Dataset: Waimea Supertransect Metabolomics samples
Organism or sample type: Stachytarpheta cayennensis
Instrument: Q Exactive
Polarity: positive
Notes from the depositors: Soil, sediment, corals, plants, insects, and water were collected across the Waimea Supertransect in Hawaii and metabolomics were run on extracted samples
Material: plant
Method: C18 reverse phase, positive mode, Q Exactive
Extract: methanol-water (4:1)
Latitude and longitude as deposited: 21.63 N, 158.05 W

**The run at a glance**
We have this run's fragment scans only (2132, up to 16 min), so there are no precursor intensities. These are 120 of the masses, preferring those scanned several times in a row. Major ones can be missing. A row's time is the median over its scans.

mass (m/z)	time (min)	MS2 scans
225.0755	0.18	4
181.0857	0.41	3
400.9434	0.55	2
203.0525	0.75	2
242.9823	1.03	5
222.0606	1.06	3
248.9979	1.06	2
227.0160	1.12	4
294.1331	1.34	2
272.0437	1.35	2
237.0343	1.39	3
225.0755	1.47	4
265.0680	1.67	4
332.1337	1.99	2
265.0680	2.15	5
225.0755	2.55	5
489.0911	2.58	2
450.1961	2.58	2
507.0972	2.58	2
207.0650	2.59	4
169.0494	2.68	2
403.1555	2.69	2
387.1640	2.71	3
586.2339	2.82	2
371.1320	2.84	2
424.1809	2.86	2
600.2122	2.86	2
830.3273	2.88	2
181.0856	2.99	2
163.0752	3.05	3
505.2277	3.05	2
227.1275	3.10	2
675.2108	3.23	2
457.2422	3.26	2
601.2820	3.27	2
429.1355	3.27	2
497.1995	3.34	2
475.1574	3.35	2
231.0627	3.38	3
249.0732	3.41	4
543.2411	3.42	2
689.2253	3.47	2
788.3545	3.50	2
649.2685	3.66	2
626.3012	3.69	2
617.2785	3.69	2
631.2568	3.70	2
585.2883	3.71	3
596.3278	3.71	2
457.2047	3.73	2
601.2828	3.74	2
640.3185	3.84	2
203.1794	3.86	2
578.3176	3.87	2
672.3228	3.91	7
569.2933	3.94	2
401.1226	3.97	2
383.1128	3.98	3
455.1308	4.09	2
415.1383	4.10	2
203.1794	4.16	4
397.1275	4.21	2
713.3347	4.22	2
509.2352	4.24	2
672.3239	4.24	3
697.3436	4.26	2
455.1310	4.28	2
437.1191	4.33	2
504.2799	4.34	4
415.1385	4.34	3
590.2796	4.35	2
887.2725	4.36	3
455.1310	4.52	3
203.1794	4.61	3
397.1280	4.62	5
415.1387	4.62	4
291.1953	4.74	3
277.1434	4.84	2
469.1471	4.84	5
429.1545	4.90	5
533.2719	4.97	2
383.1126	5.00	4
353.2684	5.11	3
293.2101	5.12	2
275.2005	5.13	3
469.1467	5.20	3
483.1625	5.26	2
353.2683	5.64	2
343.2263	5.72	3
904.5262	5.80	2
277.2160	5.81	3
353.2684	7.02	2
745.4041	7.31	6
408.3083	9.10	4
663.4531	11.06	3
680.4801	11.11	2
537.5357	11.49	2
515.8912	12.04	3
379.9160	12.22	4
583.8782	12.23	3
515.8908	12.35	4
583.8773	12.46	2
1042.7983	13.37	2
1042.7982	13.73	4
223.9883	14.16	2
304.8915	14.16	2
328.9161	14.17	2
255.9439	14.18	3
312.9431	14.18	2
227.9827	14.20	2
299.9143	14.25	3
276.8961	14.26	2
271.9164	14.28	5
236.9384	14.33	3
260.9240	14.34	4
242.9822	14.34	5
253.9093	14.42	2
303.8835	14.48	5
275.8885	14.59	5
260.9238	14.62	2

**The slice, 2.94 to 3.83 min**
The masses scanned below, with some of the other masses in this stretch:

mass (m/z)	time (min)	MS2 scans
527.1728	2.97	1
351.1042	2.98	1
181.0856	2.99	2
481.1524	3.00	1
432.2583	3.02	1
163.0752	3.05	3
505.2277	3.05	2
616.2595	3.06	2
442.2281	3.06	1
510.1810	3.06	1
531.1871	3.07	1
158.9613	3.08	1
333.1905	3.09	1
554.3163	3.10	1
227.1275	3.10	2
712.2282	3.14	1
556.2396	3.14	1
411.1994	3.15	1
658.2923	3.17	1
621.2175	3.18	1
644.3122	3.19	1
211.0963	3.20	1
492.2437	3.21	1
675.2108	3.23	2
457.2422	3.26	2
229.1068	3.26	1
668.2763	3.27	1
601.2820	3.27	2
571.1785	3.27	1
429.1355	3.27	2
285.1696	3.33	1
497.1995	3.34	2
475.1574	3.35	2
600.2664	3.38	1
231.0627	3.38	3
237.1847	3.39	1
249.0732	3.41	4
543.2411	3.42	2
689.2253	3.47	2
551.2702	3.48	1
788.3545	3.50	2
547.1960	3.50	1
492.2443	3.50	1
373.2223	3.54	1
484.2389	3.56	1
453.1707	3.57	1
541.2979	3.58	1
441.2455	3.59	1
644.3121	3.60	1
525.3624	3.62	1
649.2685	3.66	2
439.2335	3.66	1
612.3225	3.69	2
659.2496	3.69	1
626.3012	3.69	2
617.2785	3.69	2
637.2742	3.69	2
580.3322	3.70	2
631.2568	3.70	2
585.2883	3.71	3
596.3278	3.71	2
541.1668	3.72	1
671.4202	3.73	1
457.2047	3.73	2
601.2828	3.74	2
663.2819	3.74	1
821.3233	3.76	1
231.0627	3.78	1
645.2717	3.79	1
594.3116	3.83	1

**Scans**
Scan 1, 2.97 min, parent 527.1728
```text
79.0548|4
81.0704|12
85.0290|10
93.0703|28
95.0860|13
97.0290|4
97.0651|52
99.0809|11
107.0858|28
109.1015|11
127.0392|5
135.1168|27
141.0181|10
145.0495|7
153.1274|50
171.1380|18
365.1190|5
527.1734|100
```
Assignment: Best ion formula, uncertain: C22H32NaO13+.
Peaks: m/z 527.1734 precursor | m/z 171.1380 C10H19O2+ | m/z 153.1274 C10H17O+ | m/z 145.0495 C6H9O4+ | m/z 141.0181 C6H5O4+ | m/z 135.1168 C10H15+ | m/z 127.0392 C6H7O3+ | m/z 109.1015 C8H13+ | m/z 107.0858 C8H11+ | m/z 99.0809 C6H11O+ | m/z 97.0651 C6H9O+ | m/z 97.0290 C5H5O2+ | m/z 95.0860 C7H11+ | m/z 93.0703 C7H9+ | m/z 85.0290 C4H5O2+ | m/z 81.0704 C6H9+ | m/z 79.0548 C6H7+

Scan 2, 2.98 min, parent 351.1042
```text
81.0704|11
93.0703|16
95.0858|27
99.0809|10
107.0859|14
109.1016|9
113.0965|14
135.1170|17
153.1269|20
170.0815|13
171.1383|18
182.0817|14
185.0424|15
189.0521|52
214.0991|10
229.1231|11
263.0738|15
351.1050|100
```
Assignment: Mass differences fit C6H10O5 to 189.0521. Fragments with one fitting formula: 135.1170 C10H15+, 113.0965 C7H13O+, 109.1016 C8H13+, 107.0859 C8H11+, 99.0809 C6H11O+, 95.0858 C7H11+, 93.0703 C7H9+, 81.0704 C6H9+.

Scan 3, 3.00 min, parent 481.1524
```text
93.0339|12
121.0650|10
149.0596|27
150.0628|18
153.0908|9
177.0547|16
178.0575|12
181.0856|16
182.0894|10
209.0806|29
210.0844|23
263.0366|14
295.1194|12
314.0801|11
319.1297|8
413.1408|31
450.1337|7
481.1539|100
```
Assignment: Fragments with one fitting formula: 121.0650 C8H9O+, 93.0339 C6H5O+.

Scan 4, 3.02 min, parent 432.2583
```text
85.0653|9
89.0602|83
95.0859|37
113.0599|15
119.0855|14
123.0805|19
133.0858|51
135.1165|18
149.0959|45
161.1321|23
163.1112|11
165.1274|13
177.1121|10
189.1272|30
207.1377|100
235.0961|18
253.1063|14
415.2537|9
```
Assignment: Likely formula C21H34O8 ([M+NH4]+, ion C21H38NO8+).
Peaks: m/z 235.0961 C13H15O4+ | m/z 207.1377 C13H19O2+ | m/z 189.1272 C13H17O+ | m/z 177.1121 C8H17O4+ | m/z 165.1274 C11H17O+ | m/z 163.1112 C11H15O+ | m/z 161.1321 C12H17+ | m/z 149.0959 C10H13O+ | m/z 135.1165 C10H15+ | m/z 133.0858 C6H13O3+ | m/z 123.0805 C8H11O+ | m/z 119.0855 C9H11+ | m/z 113.0599 C6H9O2+ | m/z 95.0859 C7H11+ | m/z 89.0602 C4H9O2+ | m/z 85.0653 C5H9O+

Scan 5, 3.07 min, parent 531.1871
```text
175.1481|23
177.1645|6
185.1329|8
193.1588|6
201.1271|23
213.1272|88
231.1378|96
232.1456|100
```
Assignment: Candidate ion formulas, none certain: C27H31O11+, score 0.36; C28H27N4O7+, score 0.08.

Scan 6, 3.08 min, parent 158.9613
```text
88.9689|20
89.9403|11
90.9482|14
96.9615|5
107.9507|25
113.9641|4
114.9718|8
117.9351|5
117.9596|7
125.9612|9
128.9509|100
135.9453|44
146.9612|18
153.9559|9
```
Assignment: Reads as salt cluster ion.

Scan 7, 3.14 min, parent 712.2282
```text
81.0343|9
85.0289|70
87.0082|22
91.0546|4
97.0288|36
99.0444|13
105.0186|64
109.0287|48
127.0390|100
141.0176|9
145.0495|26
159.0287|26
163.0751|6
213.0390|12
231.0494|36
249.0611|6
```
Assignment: Likely formula C28H38O20 ([M+NH4]+, ion C28H42NO20+).
Peaks: m/z 249.0611 C9H13O8+ | m/z 231.0494 C9H11O7+ | m/z 213.0390 C9H9O6+ | m/z 163.0751 C10H11O2+ | m/z 159.0287 C6H7O5+ | m/z 145.0495 C6H9O4+ | m/z 141.0176 C6H5O4+ | m/z 127.0390 C6H7O3+ | m/z 109.0287 C6H5O2+ | m/z 105.0186 C3H5O4+ | m/z 99.0444 C5H7O2+ | m/z 97.0288 C5H5O2+ | m/z 91.0546 C7H7+ | m/z 87.0082 C3H3O3+ | m/z 85.0289 C4H5O2+ | m/z 81.0343 C5H5O+

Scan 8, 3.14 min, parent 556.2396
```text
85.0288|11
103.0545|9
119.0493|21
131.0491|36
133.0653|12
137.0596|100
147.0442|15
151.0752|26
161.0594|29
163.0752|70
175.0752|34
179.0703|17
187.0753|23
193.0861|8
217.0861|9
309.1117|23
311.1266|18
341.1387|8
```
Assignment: [M+NH4]+ of C26H34O12; a weak lead is COc1cc(C(OC2OC(CO)C(O)C(O)C2O)C(CO)Oc2ccc(C=CCO)cc2OC)ccc1O or something close to it.
Peaks: m/z 217.0861 C13H13O3+ | m/z 193.0861 C11H13O3+ | m/z 187.0753 C12H11O2+ | m/z 179.0703 C10H11O3+ | m/z 175.0752 C11H11O2+ | m/z 163.0752 C10H11O2+ | m/z 161.0594 C10H9O2+ | m/z 151.0752 C9H11O2+ | m/z 147.0442 C9H7O2+ | m/z 137.0596 C8H9O2+ | m/z 133.0653 C9H9O+ | m/z 131.0491 C9H7O+ | m/z 119.0493 C8H7O+ | m/z 103.0545 C8H7+ | m/z 85.0288 C4H5O2+

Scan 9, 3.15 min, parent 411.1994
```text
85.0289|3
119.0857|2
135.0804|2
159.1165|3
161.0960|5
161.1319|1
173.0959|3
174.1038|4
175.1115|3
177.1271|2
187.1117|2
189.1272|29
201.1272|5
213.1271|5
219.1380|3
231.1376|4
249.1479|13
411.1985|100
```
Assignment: Mass differences fit C6H10O5 to 249.1479, C6H12O6 to 231.1376. Fragments with one fitting formula: 173.0959 C12H13O+, 161.0960 C11H13O+, 159.1165 C12H15+, 135.0804 C9H11O+, 119.0857 C9H11+, 85.0289 C4H5O2+.

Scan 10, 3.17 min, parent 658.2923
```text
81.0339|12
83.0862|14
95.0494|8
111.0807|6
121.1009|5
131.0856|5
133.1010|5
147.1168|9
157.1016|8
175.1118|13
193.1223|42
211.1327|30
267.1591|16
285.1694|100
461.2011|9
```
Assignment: Candidate ion formulas, none certain: C27H48NO17+, score 0.53. Under C27H48NO17+: assigned ions: 461.2011 C21H33O11+, 285.1694 C15H25O5+, 267.1591 C15H23O4+, 211.1327 C12H19O3+, 193.1223 C12H17O2+, 175.1118 C12H15O+, 157.1016 C12H13+, 147.1168 C11H15+, 133.1010 C10H13+, 131.0856 C10H11+, 121.1009 C9H13+, 111.0807 C7H11O+, 95.0494 C6H7O+, 83.0862 C6H11+, 81.0339 C5H5O+.

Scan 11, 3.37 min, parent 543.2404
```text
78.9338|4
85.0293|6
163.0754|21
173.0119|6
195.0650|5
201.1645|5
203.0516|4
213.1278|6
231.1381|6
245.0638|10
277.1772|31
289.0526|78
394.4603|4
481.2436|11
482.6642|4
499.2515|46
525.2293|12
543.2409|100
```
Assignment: Likely formula C24H40O12 ([M+Na]+, ion C24H40NaO12+). This scan alone may not settle the call.
Peaks: m/z 543.2409 precursor | m/z 499.2515 C23H40NaO10+ | m/z 289.0526 C9H14NaO9+ | m/z 277.1772 C15H26NaO3+ | m/z 245.0638 C8H14NaO7+ | m/z 231.1381 C15H19O2+ | m/z 213.1278 C15H17O+ | m/z 201.1645 C15H21+ | m/z 195.0650 C10H11O4+ | m/z 163.0754 C10H11O2+ | m/z 85.0293 C4H5O2+

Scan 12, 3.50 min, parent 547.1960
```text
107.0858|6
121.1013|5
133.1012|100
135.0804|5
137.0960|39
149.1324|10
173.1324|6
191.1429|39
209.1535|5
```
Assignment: Candidate ion formulas, none certain: C31H31O9+, score 0.85. The first would be C31H30O9 as [M+H]+. Under C31H31O9+: fragment formulas: 209.1535 C13H21O2+, 191.1429 C13H19O+, 173.1324 C13H17+, 149.1324 C11H17+, 137.0960 C9H13O+, 135.0804 C9H11O+, 133.1012 C10H13+, 121.1013 C9H13+, 107.0858 C8H11+.

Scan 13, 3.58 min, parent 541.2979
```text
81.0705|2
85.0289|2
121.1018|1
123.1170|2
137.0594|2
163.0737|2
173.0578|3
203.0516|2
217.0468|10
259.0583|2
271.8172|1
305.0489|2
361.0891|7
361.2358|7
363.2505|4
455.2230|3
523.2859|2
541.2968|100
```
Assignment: Best ion formula, uncertain: C26H46NaO10+.
Peaks: m/z 541.2968 precursor | m/z 363.2505 C20H36NaO4+ | m/z 361.2358 C20H34NaO4+ | m/z 305.0489 C9H14NaO10+ | m/z 173.0578 C9H10NaO2+ | m/z 163.0737 C8H12NaO2+ | m/z 137.0594 C8H9O2+ | m/z 123.1170 C9H15+ | m/z 121.1018 C9H13+ | m/z 85.0289 C4H5O2+ | m/z 81.0705 C6H9+

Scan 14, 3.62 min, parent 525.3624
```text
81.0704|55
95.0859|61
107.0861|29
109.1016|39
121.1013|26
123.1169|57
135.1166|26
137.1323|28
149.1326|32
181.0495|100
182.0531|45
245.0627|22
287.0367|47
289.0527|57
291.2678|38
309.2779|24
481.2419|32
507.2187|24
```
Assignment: Best ion formula, uncertain: C26H53O10+. This ion alone may not settle the call.
Peaks: m/z 181.0495 C9H9O4+ | m/z 149.1326 C11H17+ | m/z 137.1323 C10H17+ | m/z 135.1166 C10H15+ | m/z 123.1169 C9H15+ | m/z 121.1013 C9H13+ | m/z 109.1016 C8H13+ | m/z 107.0861 C8H11+ | m/z 95.0859 C7H11+ | m/z 81.0704 C6H9+

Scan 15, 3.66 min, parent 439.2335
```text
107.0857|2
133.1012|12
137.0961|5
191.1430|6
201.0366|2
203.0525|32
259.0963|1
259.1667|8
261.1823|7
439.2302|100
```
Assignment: Fragments with one fitting formula: 137.0961 C9H13O+, 133.1012 C10H13+, 107.0857 C8H11+.

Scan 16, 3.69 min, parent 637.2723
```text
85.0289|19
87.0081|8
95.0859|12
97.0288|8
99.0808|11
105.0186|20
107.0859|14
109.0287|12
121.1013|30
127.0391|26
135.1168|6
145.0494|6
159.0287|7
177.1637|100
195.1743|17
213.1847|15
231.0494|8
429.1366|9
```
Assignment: Fragments with one fitting formula: 135.1168 C10H15+, 127.0391 C6H7O3+, 121.1013 C9H13+, 109.0287 C6H5O2+, 107.0859 C8H11+, 105.0186 C3H5O4+, 99.0808 C6H11O+, 97.0288 C5H5O2+, 95.0859 C7H11+, 87.0081 C3H3O3+, 85.0289 C4H5O2+.

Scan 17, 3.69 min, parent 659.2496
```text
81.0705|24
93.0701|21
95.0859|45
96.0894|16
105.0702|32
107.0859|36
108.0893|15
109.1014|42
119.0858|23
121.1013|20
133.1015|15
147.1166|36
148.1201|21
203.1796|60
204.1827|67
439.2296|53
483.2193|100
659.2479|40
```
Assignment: Likely formula C28H44O16 ([M+Na]+, ion C28H44NaO16+). This ion alone may not settle the call.
Peaks: m/z 659.2479 precursor | m/z 483.2193 C22H36NaO10+ | m/z 439.2296 C21H36NaO8+ | m/z 203.1796 C15H23+ | m/z 147.1166 C11H15+ | m/z 133.1015 C10H13+ | m/z 121.1013 C9H13+ | m/z 119.0858 C9H11+ | m/z 109.1014 C8H13+ | m/z 107.0859 C8H11+ | m/z 105.0702 C8H9+ | m/z 95.0859 C7H11+ | m/z 93.0701 C7H9+ | m/z 81.0705 C6H9+

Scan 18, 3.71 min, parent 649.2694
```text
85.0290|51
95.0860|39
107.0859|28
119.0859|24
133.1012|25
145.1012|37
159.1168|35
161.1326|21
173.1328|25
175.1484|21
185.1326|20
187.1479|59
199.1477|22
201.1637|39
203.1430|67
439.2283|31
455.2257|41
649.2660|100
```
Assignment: Best ion formula, uncertain: C27H46NaO16+. This scan alone may not settle the call.
Peaks: m/z 649.2660 precursor | m/z 455.2257 C21H36NaO9+ | m/z 203.1430 C14H19O+ | m/z 201.1637 C15H21+ | m/z 199.1477 C15H19+ | m/z 187.1479 C14H19+ | m/z 185.1326 C14H17+ | m/z 175.1484 C13H19+ | m/z 173.1328 C13H17+ | m/z 161.1326 C12H17+ | m/z 159.1168 C12H15+ | m/z 145.1012 C11H13+ | m/z 133.1012 C10H13+ | m/z 119.0859 C9H11+ | m/z 107.0859 C8H11+ | m/z 95.0860 C7H11+ | m/z 85.0290 C4H5O2+

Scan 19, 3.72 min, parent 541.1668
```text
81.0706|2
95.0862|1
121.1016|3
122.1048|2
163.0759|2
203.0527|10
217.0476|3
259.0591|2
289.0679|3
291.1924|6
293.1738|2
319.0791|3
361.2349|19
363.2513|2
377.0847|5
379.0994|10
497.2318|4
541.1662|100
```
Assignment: Best ion formula, uncertain: C26H30NaO11+. This scan alone may not settle the call.
Peaks: m/z 541.1662 precursor | m/z 379.0994 C16H20NaO9+ | m/z 377.0847 C16H18NaO9+ | m/z 319.0791 C14H16NaO7+ | m/z 289.0679 C13H14NaO6+ | m/z 217.0476 C10H10NaO4+ | m/z 203.0527 C6H12NaO6+ | m/z 163.0759 C10H11O2+ | m/z 121.1016 C9H13+ | m/z 95.0862 C7H11+ | m/z 81.0706 C6H9+

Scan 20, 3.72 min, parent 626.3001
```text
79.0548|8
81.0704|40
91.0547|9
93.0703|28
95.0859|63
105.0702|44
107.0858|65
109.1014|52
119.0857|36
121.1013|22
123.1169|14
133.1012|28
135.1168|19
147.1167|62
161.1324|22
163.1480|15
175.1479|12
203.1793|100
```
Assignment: Likely formula C27H44O15 ([M+NH4]+, ion C27H48NO15+).
Peaks: m/z 203.1793 C15H23+ | m/z 175.1479 C13H19+ | m/z 163.1480 C12H19+ | m/z 161.1324 C12H17+ | m/z 147.1167 C11H15+ | m/z 135.1168 C10H15+ | m/z 133.1012 C10H13+ | m/z 123.1169 C9H15+ | m/z 121.1013 C9H13+ | m/z 119.0857 C9H11+ | m/z 109.1014 C8H13+ | m/z 107.0858 C8H11+ | m/z 105.0702 C8H9+ | m/z 95.0859 C7H11+ | m/z 93.0703 C7H9+ | m/z 91.0547 C7H7+ | m/z 81.0704 C6H9+ | m/z 79.0548 C6H7+

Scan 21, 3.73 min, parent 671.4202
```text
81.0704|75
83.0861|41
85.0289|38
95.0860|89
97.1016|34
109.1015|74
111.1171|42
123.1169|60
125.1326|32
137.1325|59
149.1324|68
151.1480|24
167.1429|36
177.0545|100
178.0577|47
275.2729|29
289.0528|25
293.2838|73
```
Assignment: Likely formula C32H62O14 ([M+H]+, ion C32H63O14+). This scan alone may not settle the call.
Peaks: m/z 293.2838 C20H37O+ | m/z 275.2729 C20H35+ | m/z 177.0545 C10H9O3+ | m/z 167.1429 C11H19O+ | m/z 151.1480 C11H19+ | m/z 149.1324 C11H17+ | m/z 137.1325 C10H17+ | m/z 125.1326 C9H17+ | m/z 123.1169 C9H15+ | m/z 111.1171 C8H15+ | m/z 109.1015 C8H13+ | m/z 97.1016 C7H13+ | m/z 95.0860 C7H11+ | m/z 85.0289 C4H5O2+ | m/z 83.0861 C6H11+ | m/z 81.0704 C6H9+

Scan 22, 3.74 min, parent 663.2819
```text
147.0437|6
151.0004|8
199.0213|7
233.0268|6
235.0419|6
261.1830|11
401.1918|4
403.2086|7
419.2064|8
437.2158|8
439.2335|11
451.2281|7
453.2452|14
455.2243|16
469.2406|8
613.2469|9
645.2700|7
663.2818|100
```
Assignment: Best ion formula, uncertain: C28H48NaO16+. This ion alone may not settle the call.
Peaks: m/z 663.2818 precursor | m/z 469.2406 C22H38NaO9+ | m/z 455.2243 C21H36NaO9+ | m/z 453.2452 C22H38NaO8+ | m/z 439.2335 C23H35O8+ | m/z 437.2158 C21H34NaO8+ | m/z 403.2086 C21H32NaO6+ | m/z 261.1830 C15H26NaO2+ | m/z 235.0419 C6H12NaO8+ | m/z 233.0268 C6H10NaO8+ | m/z 199.0213 C6H8NaO6+ | m/z 151.0004 C5H4NaO4+ | m/z 147.0437 C9H7O2+

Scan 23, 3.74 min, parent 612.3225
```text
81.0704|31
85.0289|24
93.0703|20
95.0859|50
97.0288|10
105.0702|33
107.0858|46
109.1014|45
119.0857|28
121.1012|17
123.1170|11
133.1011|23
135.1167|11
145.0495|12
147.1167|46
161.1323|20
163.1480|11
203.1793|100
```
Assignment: Likely formula C27H46O14 ([M+NH4]+, ion C27H50NO14+).
Peaks: m/z 203.1793 C15H23+ | m/z 163.1480 C12H19+ | m/z 161.1323 C12H17+ | m/z 147.1167 C11H15+ | m/z 145.0495 C6H9O4+ | m/z 135.1167 C10H15+ | m/z 133.1011 C10H13+ | m/z 123.1170 C9H15+ | m/z 121.1012 C9H13+ | m/z 119.0857 C9H11+ | m/z 109.1014 C8H13+ | m/z 107.0858 C8H11+ | m/z 105.0702 C8H9+ | m/z 97.0288 C5H5O2+ | m/z 95.0859 C7H11+ | m/z 93.0703 C7H9+ | m/z 85.0289 C4H5O2+ | m/z 81.0704 C6H9+

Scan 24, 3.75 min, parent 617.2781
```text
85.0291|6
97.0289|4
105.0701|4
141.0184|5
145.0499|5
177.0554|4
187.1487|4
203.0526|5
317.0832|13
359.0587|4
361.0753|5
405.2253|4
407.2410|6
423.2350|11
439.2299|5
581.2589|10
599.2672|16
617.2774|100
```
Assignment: Appears at about the same time as scan 23, and together they fit one molecule, C27H46O14, as [M+NH4]+ there and [M+Na]+ here. That would make the ion C27H46NaO14+.
Peaks: m/z 617.2774 precursor | m/z 599.2672 C27H44NaO13+ | m/z 439.2299 C21H36NaO8+ | m/z 423.2350 C21H36NaO7+ | m/z 407.2410 C21H36NaO6+ | m/z 405.2253 C21H34NaO6+ | m/z 361.0753 C12H18NaO11+ | m/z 359.0587 C12H16NaO11+ | m/z 203.0526 C6H12NaO6+ | m/z 187.1487 C14H19+ | m/z 177.0554 C10H9O3+ | m/z 145.0499 C6H9O4+ | m/z 141.0184 C6H5O4+ | m/z 105.0701 C8H9+ | m/z 97.0289 C5H5O2+ | m/z 85.0291 C4H5O2+

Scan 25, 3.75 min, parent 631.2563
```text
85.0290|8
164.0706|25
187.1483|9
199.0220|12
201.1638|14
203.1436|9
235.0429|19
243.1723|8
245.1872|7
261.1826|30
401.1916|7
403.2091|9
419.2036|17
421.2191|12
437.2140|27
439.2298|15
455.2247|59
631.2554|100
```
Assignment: Comes out with scan 20, and the two masses fit one molecule, C27H44O15, as [M+NH4]+ there and [M+Na]+ here. That would make the ion C27H44NaO15+.
Peaks: m/z 631.2554 precursor | m/z 455.2247 C21H36NaO9+ | m/z 439.2298 C21H36NaO8+ | m/z 437.2140 C21H34NaO8+ | m/z 421.2191 C21H34NaO7+ | m/z 419.2036 C21H32NaO7+ | m/z 403.2091 C21H32NaO6+ | m/z 261.1826 C15H26NaO2+ | m/z 245.1872 C15H26NaO+ | m/z 243.1723 C15H24NaO+ | m/z 235.0429 C6H12NaO8+ | m/z 203.1436 C14H19O+ | m/z 201.1638 C15H21+ | m/z 199.0220 C6H8NaO6+ | m/z 187.1483 C14H19+ | m/z 85.0290 C4H5O2+

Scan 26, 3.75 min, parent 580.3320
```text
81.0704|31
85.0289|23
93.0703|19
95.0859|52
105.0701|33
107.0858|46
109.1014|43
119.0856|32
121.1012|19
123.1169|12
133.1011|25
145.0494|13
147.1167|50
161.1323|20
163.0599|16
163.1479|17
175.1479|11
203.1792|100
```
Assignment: Likely formula C27H46O12 ([M+NH4]+, ion C27H50NO12+). Likely class: Prenol lipids.
Peaks: m/z 203.1792 C15H23+ | m/z 175.1479 C13H19+ | m/z 163.1479 C12H19+ | m/z 163.0599 C6H11O5+ | m/z 161.1323 C12H17+ | m/z 147.1167 C11H15+ | m/z 145.0494 C6H9O4+ | m/z 133.1011 C10H13+ | m/z 123.1169 C9H15+ | m/z 121.1012 C9H13+ | m/z 119.0856 C9H11+ | m/z 109.1014 C8H13+ | m/z 107.0858 C8H11+ | m/z 105.0701 C8H9+ | m/z 95.0859 C7H11+ | m/z 93.0703 C7H9+ | m/z 85.0289 C4H5O2+ | m/z 81.0704 C6H9+

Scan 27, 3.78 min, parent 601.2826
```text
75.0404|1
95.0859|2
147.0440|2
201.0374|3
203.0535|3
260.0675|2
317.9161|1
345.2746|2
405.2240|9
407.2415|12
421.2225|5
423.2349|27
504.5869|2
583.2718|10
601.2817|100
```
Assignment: Likely formula C27H46O13 ([M+Na]+, ion C27H46NaO13+).
Peaks: m/z 601.2817 precursor | m/z 583.2718 C27H44NaO12+ | m/z 423.2349 C21H36NaO7+ | m/z 407.2415 C21H36NaO6+ | m/z 405.2240 C21H34NaO6+ | m/z 203.0535 C6H12NaO6+ | m/z 201.0374 C6H10NaO6+ | m/z 147.0440 C9H7O2+ | m/z 95.0859 C7H11+

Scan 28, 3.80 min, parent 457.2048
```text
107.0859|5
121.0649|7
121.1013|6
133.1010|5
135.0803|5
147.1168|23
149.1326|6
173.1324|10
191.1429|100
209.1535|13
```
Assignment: Composition C22H33O10+; not identified further.
Peaks: m/z 209.1535 C13H21O2+ | m/z 191.1429 C13H19O+ | m/z 173.1324 C13H17+ | m/z 149.1326 C11H17+ | m/z 147.1168 C11H15+ | m/z 135.0803 C9H11O+ | m/z 133.1010 C10H13+ | m/z 121.1013 C9H13+ | m/z 121.0649 C8H9O+ | m/z 107.0859 C8H11+

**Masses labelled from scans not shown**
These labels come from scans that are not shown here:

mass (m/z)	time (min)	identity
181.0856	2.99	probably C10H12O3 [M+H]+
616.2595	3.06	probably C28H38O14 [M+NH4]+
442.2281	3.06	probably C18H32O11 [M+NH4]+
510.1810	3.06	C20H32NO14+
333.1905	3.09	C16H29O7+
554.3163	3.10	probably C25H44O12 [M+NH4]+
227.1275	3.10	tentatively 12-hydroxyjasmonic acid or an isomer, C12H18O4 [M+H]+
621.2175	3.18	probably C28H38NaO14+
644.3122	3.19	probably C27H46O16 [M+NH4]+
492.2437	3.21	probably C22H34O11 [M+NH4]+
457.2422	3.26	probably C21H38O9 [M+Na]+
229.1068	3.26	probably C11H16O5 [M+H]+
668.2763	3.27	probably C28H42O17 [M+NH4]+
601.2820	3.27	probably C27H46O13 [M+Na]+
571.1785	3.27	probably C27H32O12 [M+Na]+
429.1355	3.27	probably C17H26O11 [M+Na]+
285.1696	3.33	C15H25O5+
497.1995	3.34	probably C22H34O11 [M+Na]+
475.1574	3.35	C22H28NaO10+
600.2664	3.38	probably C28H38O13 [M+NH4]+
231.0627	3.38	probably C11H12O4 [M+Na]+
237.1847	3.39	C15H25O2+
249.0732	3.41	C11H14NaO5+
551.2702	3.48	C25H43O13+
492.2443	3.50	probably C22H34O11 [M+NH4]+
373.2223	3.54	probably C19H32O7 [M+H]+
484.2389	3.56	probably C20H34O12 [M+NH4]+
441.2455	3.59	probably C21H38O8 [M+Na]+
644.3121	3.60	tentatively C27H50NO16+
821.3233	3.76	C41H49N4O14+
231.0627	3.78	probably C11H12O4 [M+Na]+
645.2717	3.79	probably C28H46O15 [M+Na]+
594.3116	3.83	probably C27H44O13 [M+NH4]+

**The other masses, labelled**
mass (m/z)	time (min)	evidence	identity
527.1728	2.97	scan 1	tentatively C22H32NaO13+
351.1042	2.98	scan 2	not assigned
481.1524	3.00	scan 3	not assigned
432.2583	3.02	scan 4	probably C21H34O8 [M+NH4]+
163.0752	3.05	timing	probably [M+H-H2O]+ of the molecule that gives 181.0856 (C10H12O3)
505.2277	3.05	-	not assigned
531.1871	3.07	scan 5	not assigned
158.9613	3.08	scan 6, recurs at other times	probably a salt cluster ion (perhaps background, or a peak's tail)
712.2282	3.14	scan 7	probably C28H38O20 [M+NH4]+
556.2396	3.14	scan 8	tentatively COc1cc(C(OC2OC(CO)C(O)C(O)C2O)C(CO)Oc2ccc(C=CCO)cc2OC)ccc1O or an isomer, C26H34O12 [M+NH4]+
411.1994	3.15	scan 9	not assigned
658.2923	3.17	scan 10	not assigned
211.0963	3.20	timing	probably [M+H-H2O]+ of the molecule that gives 229.1068 (C11H16O5)
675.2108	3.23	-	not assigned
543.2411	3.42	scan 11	probably C24H40O12 [M+Na]+
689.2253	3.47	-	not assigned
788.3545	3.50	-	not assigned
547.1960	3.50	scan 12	not assigned
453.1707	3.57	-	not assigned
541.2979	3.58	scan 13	tentatively C26H46NaO10+
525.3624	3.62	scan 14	tentatively C26H53O10+
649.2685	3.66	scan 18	tentatively C27H46NaO16+
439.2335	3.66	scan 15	not assigned
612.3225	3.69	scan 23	probably C27H46O14 [M+NH4]+
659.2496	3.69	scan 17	probably C28H44O16 [M+Na]+
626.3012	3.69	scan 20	probably C27H44O15 [M+NH4]+
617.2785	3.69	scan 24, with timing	probably [M+Na]+ of the molecule that gives 612.3225 (C27H46O14)
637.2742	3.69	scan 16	not assigned
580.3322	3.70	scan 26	probably C27H46O12 [M+NH4]+
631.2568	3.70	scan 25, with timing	probably [M+Na]+ of the molecule that gives 626.3012 (C27H44O15)
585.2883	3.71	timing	probably [M+Na]+ of the molecule that gives 580.3322 (C27H46O12)
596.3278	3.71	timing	probably [M+NH4]+ of the molecule that gives 601.2828 (C27H46O13)
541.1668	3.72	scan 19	tentatively C26H30NaO11+
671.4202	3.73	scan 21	probably C32H62O14 [M+H]+
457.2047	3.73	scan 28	C22H33O10+
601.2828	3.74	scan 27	probably C27H46O13 [M+Na]+
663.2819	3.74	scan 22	tentatively C28H48NaO16+

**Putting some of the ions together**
- At 2.99 min, 2 masses probably come from one molecule, C10H12O3: 181.0856 [M+H]+ and 163.0752 [M+H-H2O]+.
- At 3.26 min, 2 masses probably come from one molecule, C11H16O5: 229.1068 [M+H]+ and 211.0963 [M+H-H2O]+.
- At 3.69 min, 2 masses probably come from one molecule, C27H46O14: 612.3225 [M+NH4]+ and 617.2785 [M+Na]+.
- At 3.69 min, 2 masses probably come from one molecule, C27H44O15: 626.3012 [M+NH4]+ and 631.2568 [M+Na]+.
- At 3.70 min, 2 masses probably come from one molecule, C27H46O12: 580.3322 [M+NH4]+ and 585.2883 [M+Na]+.
- At 3.74 min, 2 masses probably come from one molecule, C27H46O13: 601.2828 [M+Na]+ and 596.3278 [M+NH4]+.